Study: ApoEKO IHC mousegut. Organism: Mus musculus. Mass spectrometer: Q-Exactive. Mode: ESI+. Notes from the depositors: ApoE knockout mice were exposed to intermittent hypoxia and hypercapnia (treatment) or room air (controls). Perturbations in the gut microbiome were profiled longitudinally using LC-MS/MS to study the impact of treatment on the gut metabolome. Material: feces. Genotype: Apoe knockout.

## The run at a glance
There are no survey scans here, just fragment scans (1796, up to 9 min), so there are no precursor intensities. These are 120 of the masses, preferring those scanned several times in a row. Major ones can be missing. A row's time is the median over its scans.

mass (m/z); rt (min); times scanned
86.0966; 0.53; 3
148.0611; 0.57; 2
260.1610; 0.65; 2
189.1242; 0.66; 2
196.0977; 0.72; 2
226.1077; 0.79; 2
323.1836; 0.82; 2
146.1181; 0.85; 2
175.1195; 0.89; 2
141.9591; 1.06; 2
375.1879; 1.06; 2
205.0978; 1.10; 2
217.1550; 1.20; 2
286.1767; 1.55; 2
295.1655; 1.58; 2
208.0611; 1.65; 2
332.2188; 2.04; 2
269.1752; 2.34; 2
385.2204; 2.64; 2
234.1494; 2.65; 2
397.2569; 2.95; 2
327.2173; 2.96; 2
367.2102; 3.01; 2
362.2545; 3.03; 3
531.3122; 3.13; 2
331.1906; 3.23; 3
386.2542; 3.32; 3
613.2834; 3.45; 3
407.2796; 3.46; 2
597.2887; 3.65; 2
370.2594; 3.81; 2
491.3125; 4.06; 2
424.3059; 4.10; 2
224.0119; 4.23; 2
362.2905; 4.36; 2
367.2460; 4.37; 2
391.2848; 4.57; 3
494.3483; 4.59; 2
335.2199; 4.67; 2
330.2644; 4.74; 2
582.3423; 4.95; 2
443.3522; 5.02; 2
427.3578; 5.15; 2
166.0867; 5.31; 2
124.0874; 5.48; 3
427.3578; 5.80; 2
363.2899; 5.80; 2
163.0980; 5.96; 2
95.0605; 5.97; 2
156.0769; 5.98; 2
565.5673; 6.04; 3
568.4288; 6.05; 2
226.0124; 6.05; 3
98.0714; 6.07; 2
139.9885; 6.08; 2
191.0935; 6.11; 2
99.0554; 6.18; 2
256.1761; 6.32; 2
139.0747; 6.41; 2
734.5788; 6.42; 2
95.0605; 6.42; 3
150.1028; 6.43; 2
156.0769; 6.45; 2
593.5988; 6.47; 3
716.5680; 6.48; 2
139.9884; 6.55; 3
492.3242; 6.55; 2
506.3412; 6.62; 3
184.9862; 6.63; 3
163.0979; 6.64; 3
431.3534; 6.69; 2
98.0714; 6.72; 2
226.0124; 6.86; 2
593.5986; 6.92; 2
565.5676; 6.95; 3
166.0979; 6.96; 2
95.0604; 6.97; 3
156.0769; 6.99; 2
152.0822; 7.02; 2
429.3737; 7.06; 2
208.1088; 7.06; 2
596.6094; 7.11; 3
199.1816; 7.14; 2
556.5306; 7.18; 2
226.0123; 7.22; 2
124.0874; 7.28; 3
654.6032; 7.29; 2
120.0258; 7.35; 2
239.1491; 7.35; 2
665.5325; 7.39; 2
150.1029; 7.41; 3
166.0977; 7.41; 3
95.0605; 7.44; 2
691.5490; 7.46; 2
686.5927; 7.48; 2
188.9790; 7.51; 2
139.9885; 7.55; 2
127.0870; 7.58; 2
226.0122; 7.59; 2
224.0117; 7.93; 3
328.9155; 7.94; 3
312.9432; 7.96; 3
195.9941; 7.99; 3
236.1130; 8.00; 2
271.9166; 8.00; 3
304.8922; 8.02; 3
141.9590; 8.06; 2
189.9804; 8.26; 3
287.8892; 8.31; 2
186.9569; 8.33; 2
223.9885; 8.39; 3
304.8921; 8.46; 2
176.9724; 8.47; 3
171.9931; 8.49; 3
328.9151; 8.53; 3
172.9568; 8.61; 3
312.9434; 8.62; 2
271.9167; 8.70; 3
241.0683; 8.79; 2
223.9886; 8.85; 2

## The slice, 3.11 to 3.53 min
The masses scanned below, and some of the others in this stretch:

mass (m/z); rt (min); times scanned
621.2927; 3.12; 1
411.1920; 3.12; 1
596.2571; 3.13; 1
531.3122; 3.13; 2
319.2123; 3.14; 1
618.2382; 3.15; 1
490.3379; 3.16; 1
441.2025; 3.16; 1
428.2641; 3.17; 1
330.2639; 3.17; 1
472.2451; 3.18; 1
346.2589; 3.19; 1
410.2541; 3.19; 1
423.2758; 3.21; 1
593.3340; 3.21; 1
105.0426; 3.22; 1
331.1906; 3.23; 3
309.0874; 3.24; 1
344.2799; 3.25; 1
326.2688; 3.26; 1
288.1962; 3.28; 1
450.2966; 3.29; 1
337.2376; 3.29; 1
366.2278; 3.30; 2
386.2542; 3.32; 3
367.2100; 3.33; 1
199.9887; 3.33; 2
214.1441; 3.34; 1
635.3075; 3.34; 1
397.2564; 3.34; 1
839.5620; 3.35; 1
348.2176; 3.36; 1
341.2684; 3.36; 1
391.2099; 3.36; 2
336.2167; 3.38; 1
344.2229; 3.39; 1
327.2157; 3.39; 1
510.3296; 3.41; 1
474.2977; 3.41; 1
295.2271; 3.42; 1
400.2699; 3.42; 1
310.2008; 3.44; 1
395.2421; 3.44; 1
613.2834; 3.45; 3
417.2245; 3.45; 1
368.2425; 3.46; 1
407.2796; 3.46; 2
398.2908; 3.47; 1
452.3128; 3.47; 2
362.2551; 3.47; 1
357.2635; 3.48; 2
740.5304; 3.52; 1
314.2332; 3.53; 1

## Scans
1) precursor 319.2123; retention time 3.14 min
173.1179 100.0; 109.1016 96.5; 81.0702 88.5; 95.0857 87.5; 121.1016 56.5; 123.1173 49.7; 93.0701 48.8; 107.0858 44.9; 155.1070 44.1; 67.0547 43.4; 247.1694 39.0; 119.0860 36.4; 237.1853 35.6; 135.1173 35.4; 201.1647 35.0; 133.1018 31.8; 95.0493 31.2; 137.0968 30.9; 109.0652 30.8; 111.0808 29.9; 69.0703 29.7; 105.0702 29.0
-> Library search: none. No formula scored well. Low-mass fragments fit 173.1179 C9H17O3+, 155.1070 C9H15O2+, 123.1173 C9H15+, 119.0860 C9H11+, 111.0808 C7H11O+, 109.1016 C8H13+, 109.0652 C7H9O+, 107.0858 C8H11+, 105.0702 C8H9+, 95.0857 C7H11+, 95.0493 C6H7O+, 93.0701 C7H9+, 81.0702 C6H9+, 69.0703 C5H9+, 67.0547 C5H7+.

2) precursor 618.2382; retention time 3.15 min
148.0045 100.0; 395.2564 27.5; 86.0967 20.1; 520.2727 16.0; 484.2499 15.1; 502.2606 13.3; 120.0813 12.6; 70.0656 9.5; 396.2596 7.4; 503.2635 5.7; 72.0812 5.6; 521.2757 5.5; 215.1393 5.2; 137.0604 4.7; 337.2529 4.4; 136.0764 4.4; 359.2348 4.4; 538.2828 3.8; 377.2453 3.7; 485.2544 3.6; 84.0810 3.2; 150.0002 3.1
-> Tentatively 3-Sulfocholyltaurine, CC(CCC(=O)NCCS(=O)(=O)O)C1CCC2C3C(O)CC4CC(OS(=O)(=O)O)CCC4(C)C3CC(O)C12C or a related isomer (C26H45NO10S2, [M+Na]+). Confidence 0.51.
Possible structures for C26H45NO10S2 [M+Na]+ (probability):
  3-Sulfocholyltaurine, CC(CCC(=O)NCCS(=O)(=O)O)C1CCC2C3C(O)CC4CC(OS(=O)(=O)O)CCC4(C)C3CC(O)C12C 0.13
  CC(CCC(=O)NCCS(=O)(=O)O)C1CCC2C3C(OS(=O)(=O)O)CC4CC(O)CCC4(C)C3CC(O)C12C 0.09
  CC(CCC(=O)NCCS(=O)(=O)O)C1CCC2C3C(OS(=O)(=O)O)C(O)C4CC(O)CCC4(C)C3CCC12C 0.07
  other 0.71
Peak assignments:
  520.2727 C26H43NNaO6S+ (loss of H2O4S)
  337.2529 C24H33O+
  148.0045 C2H7NNaO3S+
  137.0604 C8H9O2+
  136.0764 C8H10NO+
  120.0813 C8H10N+
  86.0967 C5H12N+
  72.0812 C4H10N+
  70.0656 C4H8N+

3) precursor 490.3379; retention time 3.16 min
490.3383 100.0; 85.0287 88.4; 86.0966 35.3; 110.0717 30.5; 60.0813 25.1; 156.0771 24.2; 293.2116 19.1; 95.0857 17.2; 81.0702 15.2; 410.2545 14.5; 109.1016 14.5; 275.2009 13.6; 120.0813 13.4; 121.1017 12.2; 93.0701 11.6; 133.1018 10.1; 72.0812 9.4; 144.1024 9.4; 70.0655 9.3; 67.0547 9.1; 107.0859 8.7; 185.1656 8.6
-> A weak lead: CAR 18:1;O4, C25H47NO8, [M+H]+. Confidence 0.57.
Peak assignments:
  490.3383 C25H48NO8+ precursor
  410.2545 C22H36NO6+
  144.1024 C7H14NO2+
  133.1018 C10H13+
  121.1017 C9H13+
  120.0813 C8H10N+
  109.1016 C8H13+
  107.0859 C8H11+
  95.0857 C7H11+
  93.0701 C7H9+
  86.0966 C5H12N+
  85.0287 C4H5O2+
  81.0702 C6H9+
  72.0812 C4H10N+
  70.0655 C4H8N+
  67.0547 C5H7+
  60.0813 C3H10N+

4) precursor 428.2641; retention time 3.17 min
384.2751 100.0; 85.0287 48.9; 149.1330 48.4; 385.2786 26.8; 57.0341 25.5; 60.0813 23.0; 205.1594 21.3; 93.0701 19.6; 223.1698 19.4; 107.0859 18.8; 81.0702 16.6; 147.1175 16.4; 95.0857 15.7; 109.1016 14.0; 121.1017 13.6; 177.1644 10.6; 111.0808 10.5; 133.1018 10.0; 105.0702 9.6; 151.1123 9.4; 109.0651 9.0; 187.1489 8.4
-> The ion is C22H38NO7+. This scan alone may not settle the call. Confidence 0.92.
Peak assignments:
  384.2751 C21H38NO5+ (loss of CO2)
  223.1698 C14H23O2+
  205.1594 C14H21O+
  187.1489 C14H19+
  177.1644 C13H21+
  151.1123 C10H15O+
  149.1330 C11H17+
  147.1175 C11H15+
  133.1018 C10H13+
  121.1017 C9H13+
  111.0808 C7H11O+
  109.1016 C8H13+
  109.0651 C7H9O+
  107.0859 C8H11+
  105.0702 C8H9+
  95.0857 C7H11+
  93.0701 C7H9+
  85.0287 C4H5O2+
  81.0702 C6H9+
  57.0341 C3H5O+

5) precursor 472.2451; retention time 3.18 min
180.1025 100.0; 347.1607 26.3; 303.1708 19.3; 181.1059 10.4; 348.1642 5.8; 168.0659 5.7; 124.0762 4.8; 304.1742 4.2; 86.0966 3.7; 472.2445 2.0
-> Ion formula probably C25H34N3O6+. The call may need more than this one scan. Confidence 0.58.
Possible structures for C25H33N3O6 [M+H]+ (probability):
  O=C(C=Cc1ccc(O)c(O)c1)NCCCCNCCCNC(=O)CCc1ccc(O)c(O)c1 0.10
  NCCCCN(CCCNC(=O)CCc1ccc(O)c(O)c1)C(=O)C=Cc1ccc(O)c(O)c1 (in silico) 0.03
  other 0.87
Peak assignments:
  472.2445 C25H34N3O6+ precursor
  347.1607 C18H23N2O5+
  303.1708 C17H23N2O3+
  180.1025 C10H14NO2+
  168.0659 C8H10NO3+
  124.0762 C7H10NO+

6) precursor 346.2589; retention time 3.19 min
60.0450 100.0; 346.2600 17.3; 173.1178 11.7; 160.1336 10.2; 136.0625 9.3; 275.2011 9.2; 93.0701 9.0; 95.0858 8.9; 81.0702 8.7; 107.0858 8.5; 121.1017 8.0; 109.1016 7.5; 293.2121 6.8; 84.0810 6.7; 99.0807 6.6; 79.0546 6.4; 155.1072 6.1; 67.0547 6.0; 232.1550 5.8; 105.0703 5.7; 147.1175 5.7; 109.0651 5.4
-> Ion formula probably C18H36NO5+. Confidence 0.70.
Peak assignments:
  346.2600 C18H36NO5+ precursor
  293.2121 C18H29O3+ (loss of 2 H2O + NH3)
  275.2011 C18H27O2+
  232.1550 C11H22NO4+
  173.1178 C9H17O3+
  160.1336 C8H18NO2+
  155.1072 C9H15O2+
  147.1175 C11H15+
  121.1017 C9H13+
  109.1016 C8H13+
  109.0651 C7H9O+
  107.0858 C8H11+
  105.0703 C8H9+
  99.0807 C6H11O+
  95.0858 C7H11+
  93.0701 C7H9+
  84.0810 C5H10N+
  81.0702 C6H9+
  79.0546 C6H7+
  67.0547 C5H7+
  60.0450 C2H6NO+

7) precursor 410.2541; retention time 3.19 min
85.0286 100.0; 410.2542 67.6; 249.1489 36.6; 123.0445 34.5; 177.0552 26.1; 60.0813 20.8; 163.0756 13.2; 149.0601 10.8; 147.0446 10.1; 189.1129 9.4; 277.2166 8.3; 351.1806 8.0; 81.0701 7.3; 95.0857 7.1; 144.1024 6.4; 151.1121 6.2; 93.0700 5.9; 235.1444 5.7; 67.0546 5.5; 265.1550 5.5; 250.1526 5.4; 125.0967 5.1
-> Lipid: CAR 15:4;O2 (C22H35NO6, [M+H]+).
Peak assignments:
  410.2542 C22H36NO6+ precursor
  351.1806 C19H27O6+ (loss of C3H9N)
  277.2166 C18H29O2+
  249.1489 C15H21O3+
  189.1129 C9H17O4+
  177.0552 C10H9O3+
  163.0756 C10H11O2+
  151.1121 C10H15O+
  149.0601 C9H9O2+
  147.0446 C9H7O2+
  144.1024 C7H14NO2+
  125.0967 C8H13O+
  123.0445 C7H7O2+
  95.0857 C7H11+
  93.0700 C7H9+
  85.0286 C4H5O2+
  81.0701 C6H9+
  67.0546 C5H7+
  60.0813 C3H10N+

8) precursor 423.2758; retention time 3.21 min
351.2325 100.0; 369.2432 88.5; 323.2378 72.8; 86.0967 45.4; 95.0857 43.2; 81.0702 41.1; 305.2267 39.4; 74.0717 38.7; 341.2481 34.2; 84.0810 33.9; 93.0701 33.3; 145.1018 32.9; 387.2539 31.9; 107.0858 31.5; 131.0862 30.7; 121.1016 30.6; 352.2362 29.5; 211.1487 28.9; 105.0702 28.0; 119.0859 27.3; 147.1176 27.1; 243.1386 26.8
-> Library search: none. Formula candidates: C25H35N4O2+, score 0.46. Low-mass fragments fit 147.1176 C11H15+, 145.1018 C11H13+, 131.0862 C10H11+, 121.1016 C9H13+, 119.0859 C9H11+, 107.0858 C8H11+, 105.0702 C8H9+, 95.0857 C7H11+, 93.0701 C7H9+, 86.0967 C5H12N+, 84.0810 C5H10N+, 81.0702 C6H9+, 74.0717 C2H8N3+.

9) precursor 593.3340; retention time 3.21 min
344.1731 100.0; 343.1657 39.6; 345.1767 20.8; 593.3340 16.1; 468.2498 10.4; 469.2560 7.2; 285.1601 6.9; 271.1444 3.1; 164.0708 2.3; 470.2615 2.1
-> C33H45N4O6+; most likely C33H44N4O6 as [M+H]+. No structure assigned. Confidence 0.74. Class: Tetrapyrroles and derivatives.
Possible structures for C33H44N4O6 [M+H]+ (probability):
  CCC1=C(C)C(Cc2[nH]c(C=C3N=C(CC4NC(=O)C(C)C4CC)C(C)=C3CCC(=O)O)c(CCC(=O)O)c2C)NC1=O (in silico) 0.16
  other 0.84
Peak assignments:
  593.3340 C33H45N4O6+ precursor
  468.2498 C26H34N3O5+
  344.1731 C19H24N2O4+•
  343.1657 C19H23N2O4+
  285.1601 C17H21N2O2+

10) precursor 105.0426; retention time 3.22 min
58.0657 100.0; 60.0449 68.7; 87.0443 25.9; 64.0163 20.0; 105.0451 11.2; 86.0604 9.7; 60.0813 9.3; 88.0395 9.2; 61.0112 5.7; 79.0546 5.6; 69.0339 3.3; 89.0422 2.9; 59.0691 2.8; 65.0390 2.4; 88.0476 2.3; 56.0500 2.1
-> The ion is C4H6N2Na+. This ion alone may not settle the call. Some main peaks are unassigned, so the spectrum may be mixed.

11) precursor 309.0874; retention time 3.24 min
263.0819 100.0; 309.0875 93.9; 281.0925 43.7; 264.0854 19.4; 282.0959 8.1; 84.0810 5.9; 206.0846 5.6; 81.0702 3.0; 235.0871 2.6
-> Likely Flazin, O=C(O)c1cc2c([nH]c3ccccc32)c(-c2ccc(CO)o2)n1 (C17H12N2O4, [M+H]+). Confidence 0.80.
Possible structures for C17H12N2O4 [M+H]+ (probability):
  Flazin, O=C(O)c1cc2c([nH]c3ccccc32)c(-c2ccc(CO)o2)n1 0.80
  other 0.20
Peak assignments:
  309.0875 C17H13N2O4+ precursor
  281.0925 C16H13N2O3+ (loss of CO)
  263.0819 C16H11N2O2+ (loss of CH2O2)

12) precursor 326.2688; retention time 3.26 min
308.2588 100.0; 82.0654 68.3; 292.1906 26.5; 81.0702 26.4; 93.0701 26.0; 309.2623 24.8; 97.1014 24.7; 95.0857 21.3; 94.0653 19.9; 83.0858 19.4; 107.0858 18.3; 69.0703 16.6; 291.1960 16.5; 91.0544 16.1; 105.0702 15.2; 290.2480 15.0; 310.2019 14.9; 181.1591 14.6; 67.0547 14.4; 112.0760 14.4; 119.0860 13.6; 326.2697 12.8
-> A weak lead: SPB 19:3;O3, C19H35NO3, [M+H]+. Confidence 0.73.
Peak assignments:
  326.2697 C19H36NO3+ precursor
  308.2588 C19H34NO2+ (loss of H2O)
  290.2480 C19H32NO+ (loss of 2 H2O)
  181.1591 C12H21O+
  119.0860 C9H11+
  112.0760 C6H10NO+
  107.0858 C8H11+
  105.0702 C8H9+
  97.1014 C7H13+
  95.0857 C7H11+
  94.0653 C6H8N+
  93.0701 C7H9+
  91.0544 C7H7+
  83.0858 C6H11+
  82.0654 C5H8N+
  81.0702 C6H9+
  69.0703 C5H9+
  67.0547 C5H7+

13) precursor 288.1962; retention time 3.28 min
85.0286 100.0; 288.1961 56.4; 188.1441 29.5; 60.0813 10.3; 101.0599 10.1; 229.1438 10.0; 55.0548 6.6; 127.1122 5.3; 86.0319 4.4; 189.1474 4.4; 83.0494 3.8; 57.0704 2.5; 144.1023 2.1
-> Ion formula probably C18H26NO2+. Confidence 0.70.
Peak assignments:
  288.1961 C18H26NO2+ precursor
  188.1441 C13H18N+
  127.1122 C8H15O+
  101.0599 C5H9O2+
  85.0286 C4H5O2+
  60.0813 C3H10N+
  55.0548 C4H7+

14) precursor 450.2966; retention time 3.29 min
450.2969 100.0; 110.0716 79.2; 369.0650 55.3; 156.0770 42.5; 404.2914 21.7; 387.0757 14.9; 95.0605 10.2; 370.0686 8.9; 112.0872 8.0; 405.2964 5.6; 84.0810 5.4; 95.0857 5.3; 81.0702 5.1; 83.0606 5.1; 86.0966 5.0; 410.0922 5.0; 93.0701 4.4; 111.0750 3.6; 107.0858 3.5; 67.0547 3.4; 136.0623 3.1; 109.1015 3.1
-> Ion formula probably C24H40N3O5+. Confidence 0.53.
Peak assignments:
  450.2969 C24H40N3O5+ precursor
  404.2914 C23H38N3O3+ (loss of CH2O2)
  156.0770 C6H10N3O2+
  112.0872 C5H10N3+
  110.0716 C5H8N3+
  107.0858 C8H11+
  95.0857 C7H11+
  95.0605 C5H7N2+
  93.0701 C7H9+
  86.0966 C5H12N+
  84.0810 C5H10N+
  83.0606 C4H7N2+
  81.0702 C6H9+
  67.0547 C5H7+

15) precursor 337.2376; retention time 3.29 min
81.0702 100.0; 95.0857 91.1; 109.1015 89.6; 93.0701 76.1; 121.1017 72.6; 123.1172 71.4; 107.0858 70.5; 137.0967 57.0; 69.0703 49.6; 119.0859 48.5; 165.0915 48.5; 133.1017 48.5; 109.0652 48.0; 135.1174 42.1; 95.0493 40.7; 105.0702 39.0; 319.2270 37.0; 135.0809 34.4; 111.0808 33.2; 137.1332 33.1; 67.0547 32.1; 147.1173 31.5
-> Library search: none. No formula scored well. Losses from the precursor: H2O to 319.2270. Low-mass fragments fit 147.1173 C11H15+, 137.1332 C10H17+, 137.0967 C9H13O+, 135.1174 C10H15+, 135.0809 C9H11O+, 133.1017 C10H13+, 123.1172 C9H15+, 121.1017 C9H13+, 119.0859 C9H11+, 111.0808 C7H11O+, 109.1015 C8H13+, 109.0652 C7H9O+, 107.0858 C8H11+, 105.0702 C8H9+, 95.0857 C7H11+, 95.0493 C6H7O+, 93.0701 C7H9+, 81.0702 C6H9+, 69.0703 C5H9+, 67.0547 C5H7+.

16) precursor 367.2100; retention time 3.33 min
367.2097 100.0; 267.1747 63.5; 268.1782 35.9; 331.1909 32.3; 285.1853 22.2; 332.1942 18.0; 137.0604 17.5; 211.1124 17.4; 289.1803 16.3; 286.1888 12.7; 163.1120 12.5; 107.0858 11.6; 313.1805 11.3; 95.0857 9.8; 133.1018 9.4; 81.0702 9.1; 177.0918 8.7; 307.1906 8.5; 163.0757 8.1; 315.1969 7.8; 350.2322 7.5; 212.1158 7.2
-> Ion formula probably C18H32NaO6+. The call may need more than this one scan.

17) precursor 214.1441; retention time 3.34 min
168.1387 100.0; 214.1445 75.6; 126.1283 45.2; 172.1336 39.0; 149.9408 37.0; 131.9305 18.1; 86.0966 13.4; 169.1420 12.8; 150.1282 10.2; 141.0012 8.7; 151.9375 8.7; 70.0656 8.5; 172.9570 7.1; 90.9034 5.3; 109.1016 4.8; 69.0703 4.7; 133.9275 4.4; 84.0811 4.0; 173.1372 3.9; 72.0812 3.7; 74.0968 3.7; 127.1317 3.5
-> C11H20NO3+; most likely C11H19NO3 as [M+H]+. No structure assigned. Confidence 0.93.
Possible structures for C11H19NO3 [M+H]+ (probability):
  4-methyl-2-[[(Z)-4-oxopent-2-en-2-yl]amino]pentanoic acid, CC(=O)C=C(C)NC(CC(C)C)C(=O)O 0.30
  other 0.70
Peak assignments:
  214.1445 C11H20NO3+ precursor
  172.1336 C9H18NO2+ (loss of C2H2O)
  168.1387 C10H18NO+ (loss of CH2O2)
  150.1282 C10H16N+ (loss of CH2O2 + H2O)
  126.1283 C8H16N+ (loss of C3H4O3)
  109.1016 C8H13+
  86.0966 C5H12N+
  70.0656 C4H8N+
  69.0703 C5H9+

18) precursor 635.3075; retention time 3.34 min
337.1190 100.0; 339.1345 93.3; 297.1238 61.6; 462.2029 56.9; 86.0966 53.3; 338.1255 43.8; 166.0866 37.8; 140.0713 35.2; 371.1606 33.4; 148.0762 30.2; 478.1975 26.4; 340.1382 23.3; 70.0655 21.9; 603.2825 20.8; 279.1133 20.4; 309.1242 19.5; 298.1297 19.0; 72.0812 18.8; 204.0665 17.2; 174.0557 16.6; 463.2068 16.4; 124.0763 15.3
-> C34H43N4O8+; most likely C34H42N4O8 as [M+H]+. No structure assigned. Confidence 0.91. Class: Tetrapyrroles and derivatives.
Possible structures for C34H42N4O8 [M+H]+ (probability):
  CCC1=C(C)C(Cc2[nH]c(C3c4[nH]c(CC5NC(=O)C(C)=C5CCO)c(C)c4C(=O)C3C(=O)OC)c(CCC(=O)O)c2C)NC1=O (in silico) 0.12
  other 0.88
Peak assignments:
  603.2825 C33H39N4O7+ (loss of CH4O)
  478.1975 C26H28N3O6+
  462.2029 C26H28N3O5+
  371.1606 C20H23N2O5+
  339.1345 C19H19N2O4+
  338.1255 C16H20NO7+
  337.1190 C19H17N2O4+
  309.1242 C18H17N2O3+
  297.1238 C17H17N2O3+
  279.1133 C17H15N2O2+
  204.0665 C11H10NO3+
  174.0557 C10H8NO2+
  166.0866 C9H12NO2+
  148.0762 C9H10NO+
  140.0713 C7H10NO2+
  124.0763 C7H10NO+
  86.0966 C5H12N+
  72.0812 C4H10N+
  70.0655 C4H8N+

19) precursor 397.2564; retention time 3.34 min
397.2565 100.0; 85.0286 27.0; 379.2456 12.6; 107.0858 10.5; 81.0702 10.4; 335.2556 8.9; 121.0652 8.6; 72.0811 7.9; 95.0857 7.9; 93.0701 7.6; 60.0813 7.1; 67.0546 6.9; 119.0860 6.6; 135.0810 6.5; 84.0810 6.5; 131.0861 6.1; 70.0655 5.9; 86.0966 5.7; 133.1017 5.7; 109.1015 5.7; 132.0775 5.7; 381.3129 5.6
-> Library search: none. No formula scored well. Losses from the precursor: H2O to 379.2456. Low-mass fragments fit 135.0810 C9H11O+, 133.1017 C10H13+, 131.0861 C10H11+, 121.0652 C8H9O+, 119.0860 C9H11+, 109.1015 C8H13+, 107.0858 C8H11+, 95.0857 C7H11+, 93.0701 C7H9+, 86.0966 C5H12N+, 85.0286 C4H5O2+, 84.0810 C5H10N+, 81.0702 C6H9+, 72.0811 C4H10N+, 70.0655 C4H8N+, 67.0546 C5H7+, 60.0813 C3H10N+.

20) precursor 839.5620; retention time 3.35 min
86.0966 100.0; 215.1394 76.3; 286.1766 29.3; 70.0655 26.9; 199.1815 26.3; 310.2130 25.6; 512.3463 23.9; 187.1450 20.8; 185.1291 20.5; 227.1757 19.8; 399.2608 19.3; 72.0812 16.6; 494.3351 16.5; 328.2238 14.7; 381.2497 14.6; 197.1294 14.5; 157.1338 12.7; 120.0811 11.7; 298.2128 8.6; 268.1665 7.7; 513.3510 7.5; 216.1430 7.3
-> Ion formula probably C41H75N8O10+. Confidence 0.52.
Peak assignments:
  328.2238 C16H30N3O4+
  310.2130 C16H28N3O3+
  298.2128 C15H28N3O3+
  286.1766 C13H24N3O4+
  268.1665 C13H22N3O3+
  227.1757 C12H23N2O2+
  215.1394 C10H19N2O3+
  199.1815 C11H23N2O+
  197.1294 C10H17N2O2+
  187.1450 C9H19N2O2+
  185.1291 C9H17N2O2+
  157.1338 C8H17N2O+
  120.0811 C8H10N+
  86.0966 C5H12N+
  72.0812 C4H10N+
  70.0655 C4H8N+

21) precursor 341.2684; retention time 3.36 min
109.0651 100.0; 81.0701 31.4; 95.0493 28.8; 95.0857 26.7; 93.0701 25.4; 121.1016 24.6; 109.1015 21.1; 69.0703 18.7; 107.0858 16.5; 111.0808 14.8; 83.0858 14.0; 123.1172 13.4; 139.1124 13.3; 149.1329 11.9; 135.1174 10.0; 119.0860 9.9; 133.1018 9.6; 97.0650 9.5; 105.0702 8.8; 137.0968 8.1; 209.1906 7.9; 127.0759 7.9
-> Level 3: related to FA 18:1;O2, with +C2H2 (+26.0157 Da). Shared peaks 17, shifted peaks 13. Likely C20H36O4, observed as [M+H]+. Treat the relationship as a lead only.
Peak assignments:
  149.1329 C11H17+
  139.1124 C9H15O+
  137.0968 C9H13O+
  135.1174 C10H15+
  133.1018 C10H13+
  123.1172 C9H15+
  121.1016 C9H13+
  119.0860 C9H11+
  111.0808 C7H11O+
  109.1015 C8H13+
  109.0651 C7H9O+
  107.0858 C8H11+
  105.0702 C8H9+
  97.0650 C6H9O+
  95.0857 C7H11+
  95.0493 C6H7O+
  93.0701 C7H9+
  83.0858 C6H11+
  81.0701 C6H9+
  69.0703 C5H9+

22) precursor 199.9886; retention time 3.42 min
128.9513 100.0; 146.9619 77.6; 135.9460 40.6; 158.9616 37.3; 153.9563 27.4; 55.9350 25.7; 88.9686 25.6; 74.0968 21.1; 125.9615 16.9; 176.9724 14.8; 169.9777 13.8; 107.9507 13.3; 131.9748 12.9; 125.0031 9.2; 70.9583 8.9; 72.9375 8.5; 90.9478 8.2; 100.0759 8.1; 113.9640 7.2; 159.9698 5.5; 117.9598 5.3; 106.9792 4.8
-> Reads as inorganic or metal-containing ion. Confidence 0.80.

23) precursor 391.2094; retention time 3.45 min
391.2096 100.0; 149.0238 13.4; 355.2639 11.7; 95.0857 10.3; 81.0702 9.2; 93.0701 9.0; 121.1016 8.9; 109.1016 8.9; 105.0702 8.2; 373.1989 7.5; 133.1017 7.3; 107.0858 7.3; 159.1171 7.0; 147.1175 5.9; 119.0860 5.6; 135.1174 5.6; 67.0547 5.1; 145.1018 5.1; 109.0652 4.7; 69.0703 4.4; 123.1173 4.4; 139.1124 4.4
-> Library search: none. No formula scored well. Losses from the precursor: H2O to 373.1989. Low-mass fragments fit 159.1171 C12H15+, 147.1175 C11H15+, 145.1018 C11H13+, 139.1124 C9H15O+, 135.1174 C10H15+, 133.1017 C10H13+, 123.1173 C9H15+, 121.1016 C9H13+, 119.0860 C9H11+, 109.1016 C8H13+, 109.0652 C7H9O+, 107.0858 C8H11+, 105.0702 C8H9+, 95.0857 C7H11+, 93.0701 C7H9+, 81.0702 C6H9+, 69.0703 C5H9+, 67.0547 C5H7+.

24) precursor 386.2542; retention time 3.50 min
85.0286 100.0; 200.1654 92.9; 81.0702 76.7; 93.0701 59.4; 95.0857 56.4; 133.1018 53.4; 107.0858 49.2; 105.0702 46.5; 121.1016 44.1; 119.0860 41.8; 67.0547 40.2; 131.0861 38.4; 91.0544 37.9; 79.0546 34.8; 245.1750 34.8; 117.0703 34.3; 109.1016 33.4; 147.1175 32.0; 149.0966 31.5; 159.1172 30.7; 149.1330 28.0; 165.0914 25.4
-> acylcarnitine; CAR 13:2;O2; C20H35NO6; [M+H]+.
Peak assignments:
  245.1750 C13H25O4+
  200.1654 C11H22NO2+
  165.0914 C10H13O2+
  159.1172 C12H15+
  149.1330 C11H17+
  149.0966 C10H13O+
  147.1175 C11H15+
  133.1018 C10H13+
  131.0861 C10H11+
  121.1016 C9H13+
  119.0860 C9H11+
  117.0703 C9H9+
  109.1016 C8H13+
  107.0858 C8H11+
  105.0702 C8H9+
  95.0857 C7H11+
  93.0701 C7H9+
  91.0544 C7H7+
  85.0286 C4H5O2+
  81.0702 C6H9+
  79.0546 C6H7+
  67.0547 C5H7+

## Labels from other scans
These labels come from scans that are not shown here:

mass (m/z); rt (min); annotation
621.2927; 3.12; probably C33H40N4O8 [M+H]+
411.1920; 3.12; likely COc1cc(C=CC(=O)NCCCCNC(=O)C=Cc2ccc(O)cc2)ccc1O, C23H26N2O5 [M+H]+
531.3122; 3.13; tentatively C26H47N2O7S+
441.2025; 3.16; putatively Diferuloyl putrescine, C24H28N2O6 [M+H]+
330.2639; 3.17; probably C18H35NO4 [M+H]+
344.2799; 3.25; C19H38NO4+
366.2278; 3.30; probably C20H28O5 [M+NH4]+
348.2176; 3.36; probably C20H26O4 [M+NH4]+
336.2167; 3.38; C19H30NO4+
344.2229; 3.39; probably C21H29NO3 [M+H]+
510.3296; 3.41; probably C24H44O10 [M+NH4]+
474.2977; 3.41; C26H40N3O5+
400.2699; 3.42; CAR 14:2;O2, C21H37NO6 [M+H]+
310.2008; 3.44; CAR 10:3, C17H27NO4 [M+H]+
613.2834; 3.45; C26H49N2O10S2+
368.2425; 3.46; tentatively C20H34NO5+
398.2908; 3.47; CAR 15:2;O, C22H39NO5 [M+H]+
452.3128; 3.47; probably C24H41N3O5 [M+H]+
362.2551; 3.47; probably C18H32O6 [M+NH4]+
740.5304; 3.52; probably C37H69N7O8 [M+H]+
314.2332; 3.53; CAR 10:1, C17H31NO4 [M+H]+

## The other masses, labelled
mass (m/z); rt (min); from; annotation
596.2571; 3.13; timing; probably [M+H]+ of the molecule that gives 618.2382 (tentatively 3-Sulfocholyltaurine or an isomer)
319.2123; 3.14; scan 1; unlabelled
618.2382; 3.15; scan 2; tentatively 3-Sulfocholyltaurine or an isomer, C26H45NO10S2 [M+Na]+
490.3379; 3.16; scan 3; tentatively CAR 18:1;O4, C25H47NO8 [M+H]+
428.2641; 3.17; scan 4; probably C22H38NO7+
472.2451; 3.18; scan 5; tentatively C25H34N3O6+
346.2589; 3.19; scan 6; tentatively C18H36NO5+
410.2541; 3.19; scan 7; CAR 15:4;O2, C22H35NO6 [M+H]+
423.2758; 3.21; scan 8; unlabelled
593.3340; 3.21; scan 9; probably C33H44N4O6 [M+H]+
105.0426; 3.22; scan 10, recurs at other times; probably C4H6N2Na+ (the spectrum may be mixed) (perhaps background, or a peak's tail)
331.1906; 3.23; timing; probably [M+H-H2O]+ of the molecule that gives 366.2278 (C20H28O5)
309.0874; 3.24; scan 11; likely Flazin, C17H12N2O4 [M+H]+
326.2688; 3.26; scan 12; tentatively SPB 19:3;O3, C19H35NO3 [M+H]+
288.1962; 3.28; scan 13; tentatively C18H26NO2+
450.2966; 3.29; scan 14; tentatively C24H40N3O5+
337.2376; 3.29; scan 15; unlabelled
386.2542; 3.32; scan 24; CAR 13:2;O2, C20H35NO6 [M+H]+
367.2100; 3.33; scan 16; tentatively C18H32NaO6+
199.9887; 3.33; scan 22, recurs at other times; probably an inorganic or metal-containing ion (perhaps background, or a peak's tail)
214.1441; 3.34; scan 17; probably C11H19NO3 [M+H]+
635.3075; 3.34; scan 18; probably C34H42N4O8 [M+H]+
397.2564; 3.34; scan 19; unlabelled
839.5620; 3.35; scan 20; tentatively C41H75N8O10+
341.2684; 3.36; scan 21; probably C20H36O4 [M+H]+
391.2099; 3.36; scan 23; unlabelled
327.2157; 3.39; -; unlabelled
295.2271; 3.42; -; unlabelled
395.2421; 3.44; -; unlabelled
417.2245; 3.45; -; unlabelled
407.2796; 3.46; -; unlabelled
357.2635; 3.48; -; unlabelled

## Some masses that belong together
- At 3.15 min, 2 masses probably come from one molecule, tentatively 3-Sulfocholyltaurine or an isomer (C26H45NO10S2): 618.2382 [M+Na]+ and 596.2571 [M+H]+.
- At 3.30 min, 2 masses probably come from one molecule, C20H28O5: 366.2278 [M+NH4]+ and 331.1906 [M+H-H2O]+.